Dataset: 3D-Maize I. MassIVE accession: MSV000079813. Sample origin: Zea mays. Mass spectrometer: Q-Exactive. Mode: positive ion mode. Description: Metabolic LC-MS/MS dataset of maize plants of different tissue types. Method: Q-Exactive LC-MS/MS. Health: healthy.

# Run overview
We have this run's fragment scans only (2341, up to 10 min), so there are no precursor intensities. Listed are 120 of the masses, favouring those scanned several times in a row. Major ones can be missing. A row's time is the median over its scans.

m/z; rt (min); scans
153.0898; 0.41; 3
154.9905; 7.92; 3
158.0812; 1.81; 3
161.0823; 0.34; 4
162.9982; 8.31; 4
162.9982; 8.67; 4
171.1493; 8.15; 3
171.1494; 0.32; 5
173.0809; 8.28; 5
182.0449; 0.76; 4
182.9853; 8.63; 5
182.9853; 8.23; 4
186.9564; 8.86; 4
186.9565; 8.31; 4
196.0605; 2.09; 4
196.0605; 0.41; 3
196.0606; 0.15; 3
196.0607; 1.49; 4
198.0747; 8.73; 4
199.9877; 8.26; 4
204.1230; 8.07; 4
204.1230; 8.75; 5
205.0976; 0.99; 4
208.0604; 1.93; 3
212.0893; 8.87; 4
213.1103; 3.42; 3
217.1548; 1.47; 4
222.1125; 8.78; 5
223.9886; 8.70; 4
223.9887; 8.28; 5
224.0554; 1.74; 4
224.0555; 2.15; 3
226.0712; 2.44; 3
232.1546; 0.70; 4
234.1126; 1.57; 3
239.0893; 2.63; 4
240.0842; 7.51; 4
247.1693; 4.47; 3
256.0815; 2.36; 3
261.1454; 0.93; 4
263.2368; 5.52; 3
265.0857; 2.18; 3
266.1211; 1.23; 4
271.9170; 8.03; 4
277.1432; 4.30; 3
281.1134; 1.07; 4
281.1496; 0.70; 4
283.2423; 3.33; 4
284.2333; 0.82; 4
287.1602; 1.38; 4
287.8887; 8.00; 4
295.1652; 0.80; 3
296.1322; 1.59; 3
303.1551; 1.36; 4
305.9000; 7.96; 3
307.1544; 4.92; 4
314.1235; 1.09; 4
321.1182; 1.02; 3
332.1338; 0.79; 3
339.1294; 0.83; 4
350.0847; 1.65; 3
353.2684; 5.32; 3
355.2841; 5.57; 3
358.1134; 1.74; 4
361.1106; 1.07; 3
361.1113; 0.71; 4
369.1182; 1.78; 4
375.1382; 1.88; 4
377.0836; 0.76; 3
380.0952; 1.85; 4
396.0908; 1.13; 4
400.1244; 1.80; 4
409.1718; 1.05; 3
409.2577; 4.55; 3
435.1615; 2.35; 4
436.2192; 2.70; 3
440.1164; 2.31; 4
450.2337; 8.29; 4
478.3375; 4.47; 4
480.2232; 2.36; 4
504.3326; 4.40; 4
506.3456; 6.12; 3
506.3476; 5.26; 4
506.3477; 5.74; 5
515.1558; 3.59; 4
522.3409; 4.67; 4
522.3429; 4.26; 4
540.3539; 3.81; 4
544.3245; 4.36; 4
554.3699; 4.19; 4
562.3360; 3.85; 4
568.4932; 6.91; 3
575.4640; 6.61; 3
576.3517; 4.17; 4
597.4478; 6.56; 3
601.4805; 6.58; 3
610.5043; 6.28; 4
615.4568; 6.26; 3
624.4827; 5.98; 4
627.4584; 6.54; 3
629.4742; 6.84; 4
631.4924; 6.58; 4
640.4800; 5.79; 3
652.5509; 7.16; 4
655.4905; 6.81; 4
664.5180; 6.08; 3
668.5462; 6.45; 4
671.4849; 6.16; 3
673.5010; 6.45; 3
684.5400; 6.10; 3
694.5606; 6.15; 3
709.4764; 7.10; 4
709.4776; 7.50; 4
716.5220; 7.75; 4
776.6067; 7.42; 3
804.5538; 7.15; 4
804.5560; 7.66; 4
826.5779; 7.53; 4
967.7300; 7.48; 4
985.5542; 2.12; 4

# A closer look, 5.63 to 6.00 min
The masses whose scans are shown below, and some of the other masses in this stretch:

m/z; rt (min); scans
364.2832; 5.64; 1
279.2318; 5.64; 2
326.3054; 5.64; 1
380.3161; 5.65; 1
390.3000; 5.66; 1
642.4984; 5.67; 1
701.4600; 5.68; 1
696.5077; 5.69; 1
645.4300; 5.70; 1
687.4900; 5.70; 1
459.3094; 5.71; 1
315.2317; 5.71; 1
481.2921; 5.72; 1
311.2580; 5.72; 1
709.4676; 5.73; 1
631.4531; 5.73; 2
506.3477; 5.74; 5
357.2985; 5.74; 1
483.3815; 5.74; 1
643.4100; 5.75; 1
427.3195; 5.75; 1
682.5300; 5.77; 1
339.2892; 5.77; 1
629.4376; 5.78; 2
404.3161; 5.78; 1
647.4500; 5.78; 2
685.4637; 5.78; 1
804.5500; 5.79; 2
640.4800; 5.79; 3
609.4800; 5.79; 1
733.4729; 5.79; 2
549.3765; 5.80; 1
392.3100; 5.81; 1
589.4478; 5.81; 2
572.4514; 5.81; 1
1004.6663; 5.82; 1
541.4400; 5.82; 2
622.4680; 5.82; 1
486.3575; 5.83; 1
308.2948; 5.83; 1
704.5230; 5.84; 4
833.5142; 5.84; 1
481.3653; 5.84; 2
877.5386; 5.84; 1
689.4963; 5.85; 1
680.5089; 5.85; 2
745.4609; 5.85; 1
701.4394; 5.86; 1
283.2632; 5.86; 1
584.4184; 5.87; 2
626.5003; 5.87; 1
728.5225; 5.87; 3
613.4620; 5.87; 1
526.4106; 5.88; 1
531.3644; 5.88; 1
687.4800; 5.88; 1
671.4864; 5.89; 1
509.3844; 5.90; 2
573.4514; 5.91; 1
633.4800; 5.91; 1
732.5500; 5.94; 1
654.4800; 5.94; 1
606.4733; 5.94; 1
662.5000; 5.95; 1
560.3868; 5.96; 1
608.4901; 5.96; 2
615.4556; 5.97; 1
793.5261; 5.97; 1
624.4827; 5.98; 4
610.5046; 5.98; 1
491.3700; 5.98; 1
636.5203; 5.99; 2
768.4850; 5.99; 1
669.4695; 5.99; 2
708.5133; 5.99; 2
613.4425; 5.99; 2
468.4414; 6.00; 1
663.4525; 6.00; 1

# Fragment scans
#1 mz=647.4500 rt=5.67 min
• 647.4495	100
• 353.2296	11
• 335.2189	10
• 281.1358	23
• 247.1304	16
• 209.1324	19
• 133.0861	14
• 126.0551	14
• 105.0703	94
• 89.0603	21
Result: Tentative composition C36H64NaO8+. Another ion of the same compound would help confirm this.
Peaks: 105.0703 C8H9+; 209.1324 C16H17+; 247.1304 C13H20NaO3+; 281.1358 C13H22NaO5+; 335.2189 C18H32NaO4+; 353.2296 C18H34NaO5+; 647.4495 C36H64NaO8+ precursor

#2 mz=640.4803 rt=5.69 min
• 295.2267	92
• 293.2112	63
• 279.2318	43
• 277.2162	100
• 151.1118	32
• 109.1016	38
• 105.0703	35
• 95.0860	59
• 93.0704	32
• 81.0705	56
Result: Ion C36H66NO8+, likely [M+NH4]+ of C36H62O8; structure open.
Peaks: 81.0705 C6H9+; 93.0704 C7H9+; 95.0860 C7H11+; 105.0703 C8H9+; 109.1016 C8H13+; 151.1118 C10H15O+; 277.2162 C18H29O2+; 279.2318 C18H31O2+; 293.2112 C18H29O3+; 295.2267 C18H31O3+

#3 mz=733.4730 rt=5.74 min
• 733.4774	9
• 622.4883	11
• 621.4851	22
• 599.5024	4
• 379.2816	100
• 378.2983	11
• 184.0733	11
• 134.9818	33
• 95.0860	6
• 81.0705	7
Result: By mass alone: 95.0860 C7H11+, 81.0705 C6H9+.

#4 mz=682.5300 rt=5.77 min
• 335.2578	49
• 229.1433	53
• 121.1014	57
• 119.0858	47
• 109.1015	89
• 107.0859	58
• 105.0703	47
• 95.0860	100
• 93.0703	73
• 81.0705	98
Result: By mass alone: 119.0858 C9H11+, 109.1015 C8H13+, 107.0859 C8H11+, 105.0703 C8H9+, 95.0860 C7H11+, 93.0703 C7H9+, 81.0705 C6H9+.

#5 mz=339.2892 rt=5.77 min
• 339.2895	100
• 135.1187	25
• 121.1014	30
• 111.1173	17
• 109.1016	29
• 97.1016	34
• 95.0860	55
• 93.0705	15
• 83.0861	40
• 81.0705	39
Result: The ion is C21H39O3+. Likely class: Glycerolipids. Possibly formed in the source.
Peaks: 81.0705 C6H9+; 83.0861 C6H11+; 93.0705 C7H9+; 95.0860 C7H11+; 97.1016 C7H13+; 109.1016 C8H13+; 111.1173 C8H15+; 339.2895 C21H39O3+ precursor

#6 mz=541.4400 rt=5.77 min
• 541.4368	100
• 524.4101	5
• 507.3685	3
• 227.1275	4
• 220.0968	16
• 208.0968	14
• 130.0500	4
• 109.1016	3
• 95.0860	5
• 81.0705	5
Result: By mass alone: 130.0500 C5H8NO3+, 109.1016 C8H13+, 95.0860 C7H11+, 81.0705 C6H9+.

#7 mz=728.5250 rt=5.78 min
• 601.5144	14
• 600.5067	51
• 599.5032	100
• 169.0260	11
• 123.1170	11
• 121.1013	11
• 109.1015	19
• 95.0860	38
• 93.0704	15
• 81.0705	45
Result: Likely CCCCCC=CCC=CCCCCCCCC(=O)OCC(COP(=O)(O)OC)OC(=O)CCCCCCCC=CCC=CCCCCC or a close isomer (C40H71O8P, [M+NH4]+).
Peaks: 81.0705 C6H9+; 93.0704 C7H9+; 95.0860 C7H11+; 109.1015 C8H13+; 169.0260 C4H10O5P+; 599.5032 C39H67O4+

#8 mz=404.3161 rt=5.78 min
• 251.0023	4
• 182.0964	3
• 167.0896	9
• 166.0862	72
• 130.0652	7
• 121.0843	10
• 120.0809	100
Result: Likely Phe-C16:0, CCCCCCCCCCCCCCCC(=O)NC(Cc1ccccc1)C(=O)O or a close isomer (C25H41NO3, [M+H]+). Likely class: Carboxylic acids and derivatives.
Peaks: 120.0809 C8H10N+; 130.0652 C9H8N+; 166.0862 C9H12NO2+

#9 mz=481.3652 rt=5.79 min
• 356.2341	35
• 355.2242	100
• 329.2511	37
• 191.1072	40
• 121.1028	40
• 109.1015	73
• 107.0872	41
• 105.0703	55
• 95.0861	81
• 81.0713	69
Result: By mass alone: 109.1015 C8H13+, 105.0703 C8H9+, 95.0861 C7H11+.

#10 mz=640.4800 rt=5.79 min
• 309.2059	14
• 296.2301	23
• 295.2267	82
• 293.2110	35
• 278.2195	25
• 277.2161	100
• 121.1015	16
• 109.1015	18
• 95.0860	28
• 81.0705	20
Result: Ion C36H66NO8+, likely [M+NH4]+ of C36H62O8; structure open.
Peaks: 81.0705 C6H9+; 95.0860 C7H11+; 109.1015 C8H13+; 277.2161 C18H29O2+; 293.2110 C18H29O3+; 295.2267 C18H31O3+; 309.2059 C18H29O4+

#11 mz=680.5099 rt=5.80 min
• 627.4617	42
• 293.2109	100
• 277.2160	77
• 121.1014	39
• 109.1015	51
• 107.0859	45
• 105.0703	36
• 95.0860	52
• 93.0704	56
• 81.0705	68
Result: Candidate ion formulas, none certain: C39H70NO8+, score 0.86. If right, neutral C39H69NO8, [M+H]+. Under C39H70NO8+: assigned ions: 627.4617 C39H63O6+, 293.2109 C18H29O3+, 277.2160 C18H29O2+, 109.1015 C8H13+, 107.0859 C8H11+, 105.0703 C8H9+, 95.0860 C7H11+, 93.0704 C7H9+, 81.0705 C6H9+.

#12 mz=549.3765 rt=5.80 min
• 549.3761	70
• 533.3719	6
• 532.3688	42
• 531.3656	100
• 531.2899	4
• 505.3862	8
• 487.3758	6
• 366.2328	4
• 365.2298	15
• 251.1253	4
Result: Ion C30H54NaO7+, likely [M+Na]+ of C30H54O7; structure open.
Peaks: 251.1253 C12H20NaO4+; 365.2298 C19H34NaO5+; 487.3758 C29H52NaO4+; 505.3862 C29H54NaO5+; 531.3656 C30H52NaO6+; 549.3761 C30H54NaO7+ precursor

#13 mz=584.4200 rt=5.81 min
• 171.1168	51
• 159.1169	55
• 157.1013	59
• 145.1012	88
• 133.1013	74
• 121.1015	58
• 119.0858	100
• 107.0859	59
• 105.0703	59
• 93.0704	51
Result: By mass alone: 171.1168 C13H15+, 159.1169 C12H15+, 157.1013 C12H13+, 145.1012 C11H13+, 133.1013 C10H13+, 119.0858 C9H11+, 107.0859 C8H11+, 105.0703 C8H9+, 93.0704 C7H9+.

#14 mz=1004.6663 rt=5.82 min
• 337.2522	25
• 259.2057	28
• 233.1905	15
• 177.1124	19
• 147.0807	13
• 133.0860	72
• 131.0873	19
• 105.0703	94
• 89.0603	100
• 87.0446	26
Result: By mass alone: 133.0860 C6H13O3+, 105.0703 C8H9+, 89.0603 C4H9O2+, 87.0446 C4H7O2+. Often a marker: 133.0860 (polyethylene glycol unit), 89.0603 (polyethylene glycol unit); isomers are possible.

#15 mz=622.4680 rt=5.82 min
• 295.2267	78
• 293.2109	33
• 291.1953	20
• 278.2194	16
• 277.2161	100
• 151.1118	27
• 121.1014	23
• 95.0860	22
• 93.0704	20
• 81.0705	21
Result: Ion C36H64NO7+, likely [M+NH4]+ of C36H60O7; structure open.
Peaks: 81.0705 C6H9+; 93.0704 C7H9+; 95.0860 C7H11+; 151.1118 C10H15O+; 277.2161 C18H29O2+; 291.1953 C18H27O3+; 293.2109 C18H29O3+; 295.2267 C18H31O3+

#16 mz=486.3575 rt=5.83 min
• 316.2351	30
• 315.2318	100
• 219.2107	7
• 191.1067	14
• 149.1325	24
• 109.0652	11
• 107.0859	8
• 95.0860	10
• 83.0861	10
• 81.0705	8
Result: By mass alone: 149.1325 C11H17+, 109.0652 C7H9O+, 107.0859 C8H11+, 95.0860 C7H11+, 83.0861 C6H11+, 81.0705 C6H9+.

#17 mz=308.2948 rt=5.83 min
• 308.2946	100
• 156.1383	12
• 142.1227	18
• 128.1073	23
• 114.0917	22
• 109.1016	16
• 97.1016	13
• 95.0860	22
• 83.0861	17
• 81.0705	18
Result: Ion C20H38NO+, likely [M+H]+ of C20H37NO; structure open. Likely class: Fatty Acyls.
Peaks: 81.0705 C6H9+; 83.0861 C6H11+; 95.0860 C7H11+; 97.1016 C7H13+; 109.1016 C8H13+; 114.0917 C6H12NO+; 128.1073 C7H14NO+; 142.1227 C8H16NO+; 156.1383 C9H18NO+; 308.2946 C20H38NO+ precursor

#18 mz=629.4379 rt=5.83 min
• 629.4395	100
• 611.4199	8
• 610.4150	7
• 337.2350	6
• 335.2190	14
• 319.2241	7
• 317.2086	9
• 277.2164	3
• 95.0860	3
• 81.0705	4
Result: Ion C36H62NaO7+, likely [M+Na]+ of C36H62O7; structure open. Likely class: Fatty Acyls. This scan alone may not settle the call.
Peaks: 81.0705 C6H9+; 95.0860 C7H11+; 277.2164 C18H29O2+; 317.2086 C18H30NaO3+; 319.2241 C18H32NaO3+; 335.2190 C18H32NaO4+; 337.2350 C18H34NaO4+; 629.4395 C36H62NaO7+ precursor

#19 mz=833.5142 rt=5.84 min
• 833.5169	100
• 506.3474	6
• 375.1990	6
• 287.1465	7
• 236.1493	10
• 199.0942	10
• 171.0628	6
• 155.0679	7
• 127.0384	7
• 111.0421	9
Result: No confident match or formula.

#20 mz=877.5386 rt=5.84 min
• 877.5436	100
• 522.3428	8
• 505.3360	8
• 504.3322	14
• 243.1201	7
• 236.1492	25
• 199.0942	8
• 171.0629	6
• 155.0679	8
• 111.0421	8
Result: No confident match or formula.

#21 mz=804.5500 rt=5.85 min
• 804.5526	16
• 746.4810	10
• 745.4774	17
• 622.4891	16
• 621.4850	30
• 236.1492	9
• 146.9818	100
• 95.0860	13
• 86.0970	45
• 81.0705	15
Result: Tentatively the lipid PC 36:4 (C44H80NO8P, [M+Na]+).
Peaks: 81.0705 C6H9+; 86.0970 C5H12N+; 95.0860 C7H11+; 146.9818 C2H5NaO4P+; 236.1492 C10H22NO5+; 745.4774 C41H71NaO8P+; 804.5526 C44H80NNaO8P+ precursor

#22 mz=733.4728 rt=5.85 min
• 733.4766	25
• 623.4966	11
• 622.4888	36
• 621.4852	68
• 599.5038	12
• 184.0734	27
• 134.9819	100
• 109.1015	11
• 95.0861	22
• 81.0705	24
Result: By mass alone: 109.1015 C8H13+, 95.0861 C7H11+, 81.0705 C6H9+.

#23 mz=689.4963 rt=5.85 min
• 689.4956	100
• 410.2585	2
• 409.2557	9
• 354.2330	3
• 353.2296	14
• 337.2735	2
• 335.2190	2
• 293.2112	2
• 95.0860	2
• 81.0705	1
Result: Tentative composition C39H70NaO8+. The call may need more than this one scan.
Peaks: 81.0705 C6H9+; 95.0860 C7H11+; 293.2112 C18H29O3+; 335.2190 C18H32NaO4+; 353.2296 C18H34NaO5+; 409.2557 C21H38NaO6+; 689.4956 C39H70NaO8+ precursor

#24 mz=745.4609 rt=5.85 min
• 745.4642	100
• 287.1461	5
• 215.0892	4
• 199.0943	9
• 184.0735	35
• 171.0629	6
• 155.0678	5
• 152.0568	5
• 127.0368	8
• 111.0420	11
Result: Not annotated.

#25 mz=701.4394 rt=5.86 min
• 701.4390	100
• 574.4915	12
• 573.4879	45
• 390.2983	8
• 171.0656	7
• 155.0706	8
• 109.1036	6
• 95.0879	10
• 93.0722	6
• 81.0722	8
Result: By mass alone: 171.0656 C8H11O4+, 155.0706 C8H11O3+.

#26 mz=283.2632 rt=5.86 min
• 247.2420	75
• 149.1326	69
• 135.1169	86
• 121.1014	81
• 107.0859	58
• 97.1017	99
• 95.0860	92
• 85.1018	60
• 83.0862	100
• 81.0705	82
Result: The ion is C18H35O2+.
Peaks: 81.0705 C6H9+; 83.0862 C6H11+; 85.1018 C6H13+; 95.0860 C7H11+; 97.1017 C7H13+; 107.0859 C8H11+; 135.1169 C10H15+; 149.1326 C11H17+; 247.2420 C18H31+

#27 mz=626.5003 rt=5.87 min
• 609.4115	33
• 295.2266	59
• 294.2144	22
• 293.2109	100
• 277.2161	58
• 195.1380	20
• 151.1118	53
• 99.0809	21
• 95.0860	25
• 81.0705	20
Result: Ion C36H68NO7+, likely [M+NH4]+ of C36H64O7; structure open. Another ion of the same compound would help confirm this.
Peaks: 81.0705 C6H9+; 95.0860 C7H11+; 99.0809 C6H11O+; 151.1118 C10H15O+; 195.1380 C12H19O2+; 277.2161 C18H29O2+; 293.2109 C18H29O3+; 295.2266 C18H31O3+

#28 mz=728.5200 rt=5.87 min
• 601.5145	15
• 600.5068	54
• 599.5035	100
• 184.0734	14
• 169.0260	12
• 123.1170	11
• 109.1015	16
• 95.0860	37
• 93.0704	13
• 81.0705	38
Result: Likely CCCCCC=CCC=CCCCCCCCC(=O)OCC(COP(=O)(O)OC)OC(=O)CCCCCCCC=CCC=CCCCCC or a close isomer (C40H71O8P, [M+NH4]+).
Peaks: 81.0705 C6H9+; 93.0704 C7H9+; 95.0860 C7H11+; 109.1015 C8H13+; 169.0260 C4H10O5P+; 184.0734 C5H15NO4P+; 599.5035 C39H67O4+

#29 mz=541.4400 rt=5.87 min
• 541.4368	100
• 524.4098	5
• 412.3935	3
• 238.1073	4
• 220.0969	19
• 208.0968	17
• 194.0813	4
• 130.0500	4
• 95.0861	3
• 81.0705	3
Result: Candidate ion formulas, none certain: C31H61N2O3S+, score 0.81. Under C31H61N2O3S+: fragment formulas: 412.3935 C29H50N+, 208.0968 C11H14NO3+, 194.0813 C10H12NO3+, 130.0500 C5H8NO3+, 95.0861 C7H11+, 81.0705 C6H9+.

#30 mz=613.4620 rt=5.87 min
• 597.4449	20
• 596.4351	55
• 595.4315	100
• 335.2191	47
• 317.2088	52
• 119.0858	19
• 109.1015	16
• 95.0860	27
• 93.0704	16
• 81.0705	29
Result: Neutral losses: NH3 to 596.4351. By mass alone: 119.0858 C9H11+, 109.1015 C8H13+, 95.0860 C7H11+, 93.0704 C7H9+, 81.0705 C6H9+.

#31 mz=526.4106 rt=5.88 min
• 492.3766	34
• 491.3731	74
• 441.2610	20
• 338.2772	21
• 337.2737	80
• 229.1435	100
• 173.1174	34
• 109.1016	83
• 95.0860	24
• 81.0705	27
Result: Ion C30H56NO6+, likely [M+NH4]+ of C30H52O6; structure open. Likely class: Glycerolipids.
Peaks: 81.0705 C6H9+; 95.0860 C7H11+; 109.1016 C8H13+; 173.1174 C9H17O3+; 229.1435 C12H21O4+; 337.2737 C21H37O3+; 491.3731 C30H51O5+

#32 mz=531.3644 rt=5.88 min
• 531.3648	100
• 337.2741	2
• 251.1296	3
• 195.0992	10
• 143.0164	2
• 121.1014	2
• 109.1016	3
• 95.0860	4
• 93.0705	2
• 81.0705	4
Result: Comes out with scan 31, and the two masses fit one molecule, C30H52O6, as [M+NH4]+ there and [M+Na]+ here. From this scan alone: Tentative composition C27H56KO7+. Another ion of the same compound would help confirm this.

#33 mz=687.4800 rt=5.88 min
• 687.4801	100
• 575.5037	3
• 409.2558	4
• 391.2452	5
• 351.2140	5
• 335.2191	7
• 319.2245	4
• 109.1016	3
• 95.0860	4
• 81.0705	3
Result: Tentative composition C39H68NaO8+.
Peaks: 81.0705 C6H9+; 95.0860 C7H11+; 109.1016 C8H13+; 319.2245 C18H32NaO3+; 335.2191 C18H32NaO4+; 351.2140 C18H32NaO5+; 391.2452 C21H36NaO5+; 409.2558 C21H38NaO6+; 687.4801 C39H68NaO8+ precursor

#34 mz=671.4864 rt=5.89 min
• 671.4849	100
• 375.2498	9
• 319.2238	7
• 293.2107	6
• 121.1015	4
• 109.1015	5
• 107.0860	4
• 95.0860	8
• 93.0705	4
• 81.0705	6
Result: By mass alone: 109.1015 C8H13+, 107.0860 C8H11+, 95.0860 C7H11+, 93.0705 C7H9+, 81.0705 C6H9+.

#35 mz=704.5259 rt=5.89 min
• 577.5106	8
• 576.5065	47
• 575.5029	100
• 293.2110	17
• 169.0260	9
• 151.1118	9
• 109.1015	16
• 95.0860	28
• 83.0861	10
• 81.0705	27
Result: Ion C38H75NO8P+, likely [M+NH4]+ of C38H71O8P; structure open. Likely class: Glycerophospholipids.
Peaks: 81.0705 C6H9+; 83.0861 C6H11+; 95.0860 C7H11+; 109.1015 C8H13+; 151.1118 C10H15O+; 169.0260 C4H10O5P+; 293.2110 C18H29O3+; 575.5029 C37H67O4+

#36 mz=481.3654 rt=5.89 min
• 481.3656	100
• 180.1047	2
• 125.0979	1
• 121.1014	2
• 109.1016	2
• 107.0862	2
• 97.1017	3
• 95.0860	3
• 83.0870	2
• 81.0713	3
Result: Tentative composition C30H50NaO3+. Another ion of the same compound would help confirm this.

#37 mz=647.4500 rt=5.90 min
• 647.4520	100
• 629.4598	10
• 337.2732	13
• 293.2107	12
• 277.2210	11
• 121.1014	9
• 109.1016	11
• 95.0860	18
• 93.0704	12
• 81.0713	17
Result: By mass alone: 109.1016 C8H13+, 95.0860 C7H11+, 93.0704 C7H9+.

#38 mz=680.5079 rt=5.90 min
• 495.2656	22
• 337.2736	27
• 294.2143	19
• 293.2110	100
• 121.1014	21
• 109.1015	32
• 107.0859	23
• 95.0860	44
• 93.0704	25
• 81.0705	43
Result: Tentative composition C37H71NNaO8+. Another ion of the same compound would help confirm this.
Peaks: 81.0705 C6H9+; 93.0704 C7H9+; 95.0860 C7H11+; 107.0859 C8H11+; 109.1015 C8H13+; 293.2110 C18H29O3+; 337.2736 C21H37O3+

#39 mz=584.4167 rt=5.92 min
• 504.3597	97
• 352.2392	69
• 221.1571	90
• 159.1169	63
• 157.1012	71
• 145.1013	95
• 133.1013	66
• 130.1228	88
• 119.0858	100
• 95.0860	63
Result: By mass alone: 159.1169 C12H15+, 157.1012 C12H13+, 145.1013 C11H13+, 133.1013 C10H13+, 130.1228 C7H16NO+, 119.0858 C9H11+, 95.0860 C7H11+.

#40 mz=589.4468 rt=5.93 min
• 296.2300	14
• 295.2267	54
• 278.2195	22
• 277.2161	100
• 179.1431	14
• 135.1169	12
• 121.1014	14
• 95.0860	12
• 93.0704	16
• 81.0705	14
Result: The ion is C36H61O6+.
Peaks: 81.0705 C6H9+; 93.0704 C7H9+; 95.0860 C7H11+; 135.1169 C10H15+; 179.1431 C12H19O+; 277.2161 C18H29O2+; 295.2267 C18H31O3+

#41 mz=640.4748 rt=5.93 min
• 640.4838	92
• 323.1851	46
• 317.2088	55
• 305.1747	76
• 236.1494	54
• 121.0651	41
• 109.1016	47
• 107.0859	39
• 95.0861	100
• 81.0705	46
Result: By mass alone: 121.0651 C8H9O+, 109.1016 C8H13+, 107.0859 C8H11+, 95.0861 C7H11+, 81.0705 C6H9+.

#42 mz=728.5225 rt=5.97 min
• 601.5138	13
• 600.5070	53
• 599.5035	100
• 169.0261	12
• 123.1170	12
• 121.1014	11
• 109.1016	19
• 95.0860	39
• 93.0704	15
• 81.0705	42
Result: Tentative composition C40H75NO8P+.
Peaks: 81.0705 C6H9+; 93.0704 C7H9+; 95.0860 C7H11+; 109.1016 C8H13+; 169.0261 C4H10O5P+; 599.5035 C39H67O4+

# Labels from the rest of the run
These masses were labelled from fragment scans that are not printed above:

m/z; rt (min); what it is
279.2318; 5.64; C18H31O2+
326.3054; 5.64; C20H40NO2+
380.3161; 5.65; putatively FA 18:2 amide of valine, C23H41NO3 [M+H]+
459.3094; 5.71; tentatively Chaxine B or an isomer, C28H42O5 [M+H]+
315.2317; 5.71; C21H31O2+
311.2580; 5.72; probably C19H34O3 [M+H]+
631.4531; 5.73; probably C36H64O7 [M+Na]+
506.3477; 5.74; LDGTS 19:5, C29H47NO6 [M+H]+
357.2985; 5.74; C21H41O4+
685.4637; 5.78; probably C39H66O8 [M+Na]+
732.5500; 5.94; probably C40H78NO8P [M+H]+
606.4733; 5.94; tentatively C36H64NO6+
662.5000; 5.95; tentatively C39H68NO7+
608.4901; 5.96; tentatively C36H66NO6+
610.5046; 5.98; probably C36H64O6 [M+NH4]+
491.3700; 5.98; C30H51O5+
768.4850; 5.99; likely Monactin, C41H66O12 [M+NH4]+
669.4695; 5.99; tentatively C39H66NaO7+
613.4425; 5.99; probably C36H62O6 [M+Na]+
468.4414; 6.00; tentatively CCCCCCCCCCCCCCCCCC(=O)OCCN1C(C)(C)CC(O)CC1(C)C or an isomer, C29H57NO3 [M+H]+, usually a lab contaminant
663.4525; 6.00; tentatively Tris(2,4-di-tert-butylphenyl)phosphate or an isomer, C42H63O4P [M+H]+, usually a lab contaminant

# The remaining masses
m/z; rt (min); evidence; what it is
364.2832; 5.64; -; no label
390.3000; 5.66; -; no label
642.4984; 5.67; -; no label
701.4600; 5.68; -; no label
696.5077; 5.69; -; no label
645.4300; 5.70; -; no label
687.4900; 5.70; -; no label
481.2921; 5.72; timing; probably [M+Na]+ of the molecule that gives 459.3094 (tentatively Chaxine B or an isomer)
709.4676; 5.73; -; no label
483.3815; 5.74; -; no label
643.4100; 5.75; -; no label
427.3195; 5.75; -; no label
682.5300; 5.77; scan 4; no label
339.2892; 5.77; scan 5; C21H39O3+
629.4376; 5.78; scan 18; probably C36H62O7 [M+Na]+
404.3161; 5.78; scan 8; likely Phe-C16:0 or an isomer, C25H41NO3 [M+H]+
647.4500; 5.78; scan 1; tentatively C36H64NaO8+
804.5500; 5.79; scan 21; tentatively PC 36:4, C44H80NO8P [M+Na]+
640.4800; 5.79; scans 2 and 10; probably C36H62O8 [M+NH4]+
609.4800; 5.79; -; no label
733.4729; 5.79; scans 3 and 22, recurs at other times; no label (perhaps background, or a peak's tail)
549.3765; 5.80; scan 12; probably C30H54O7 [M+Na]+
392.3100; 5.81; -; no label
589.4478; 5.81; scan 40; C36H61O6+
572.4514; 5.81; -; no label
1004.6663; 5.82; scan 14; no label
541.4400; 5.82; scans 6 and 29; no label
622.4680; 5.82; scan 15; probably C36H60O7 [M+NH4]+
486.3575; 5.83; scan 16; no label
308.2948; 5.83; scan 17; probably C20H37NO [M+H]+
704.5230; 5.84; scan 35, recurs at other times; probably C38H71O8P [M+NH4]+ (perhaps background, or a peak's tail)
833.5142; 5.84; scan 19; no label
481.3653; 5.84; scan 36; tentatively C30H50NaO3+
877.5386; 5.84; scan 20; no label
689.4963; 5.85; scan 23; tentatively C39H70NaO8+
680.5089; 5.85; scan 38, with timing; tentatively C37H71NNaO8+, though it may just be [M+NH4]+ of the molecule that gives 685.4637 (C39H66O8)
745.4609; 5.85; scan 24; no label
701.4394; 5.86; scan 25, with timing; probably [M+K]+ of the molecule that gives 685.4637 (C39H66O8)
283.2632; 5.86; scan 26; C18H35O2+
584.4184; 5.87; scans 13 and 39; no label
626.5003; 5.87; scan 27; probably C36H64O7 [M+NH4]+
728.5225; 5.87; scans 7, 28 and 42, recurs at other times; likely CCCCCC=CCC=CCCCCCCCC(=O)OCC(COP(=O)(O)OC)OC(=O)CCCCCCCC=CCC=CCCCCC or an isomer, C40H71O8P [M+NH4]+ (perhaps background, or a peak's tail)
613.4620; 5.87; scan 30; no label
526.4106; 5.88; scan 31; probably C30H52O6 [M+NH4]+
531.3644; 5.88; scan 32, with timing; tentatively C27H56KO7+, though it may just be [M+Na]+ of the molecule that gives 526.4106 (C30H52O6)
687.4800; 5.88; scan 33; tentatively C39H68NaO8+
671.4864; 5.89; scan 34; no label
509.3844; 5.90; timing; probably [M+H]+ of the molecule that gives 526.4106 (C30H52O6)
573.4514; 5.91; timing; probably [M+H-2H2O]+ of the molecule that gives 626.5003 (C36H64O7)
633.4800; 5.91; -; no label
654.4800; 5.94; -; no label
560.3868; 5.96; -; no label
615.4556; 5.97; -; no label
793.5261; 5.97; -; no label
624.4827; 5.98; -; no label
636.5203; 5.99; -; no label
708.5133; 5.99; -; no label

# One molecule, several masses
- At 5.71 min, 2 masses probably come from one molecule, tentatively Chaxine B or an isomer (C28H42O5): 459.3094 [M+H]+ and 481.2921 [M+Na]+.
- At 5.78 min, 2 masses probably come from one molecule, C39H66O8: 685.4637 [M+Na]+ and 701.4394 [M+K]+.
- At 5.87 min, 2 masses probably come from one molecule, C36H64O7: 626.5003 [M+NH4]+ and 573.4514 [M+H-2H2O]+.
- At 5.88 min, 2 masses probably come from one molecule, C30H52O6: 526.4106 [M+NH4]+ and 509.3844 [M+H]+.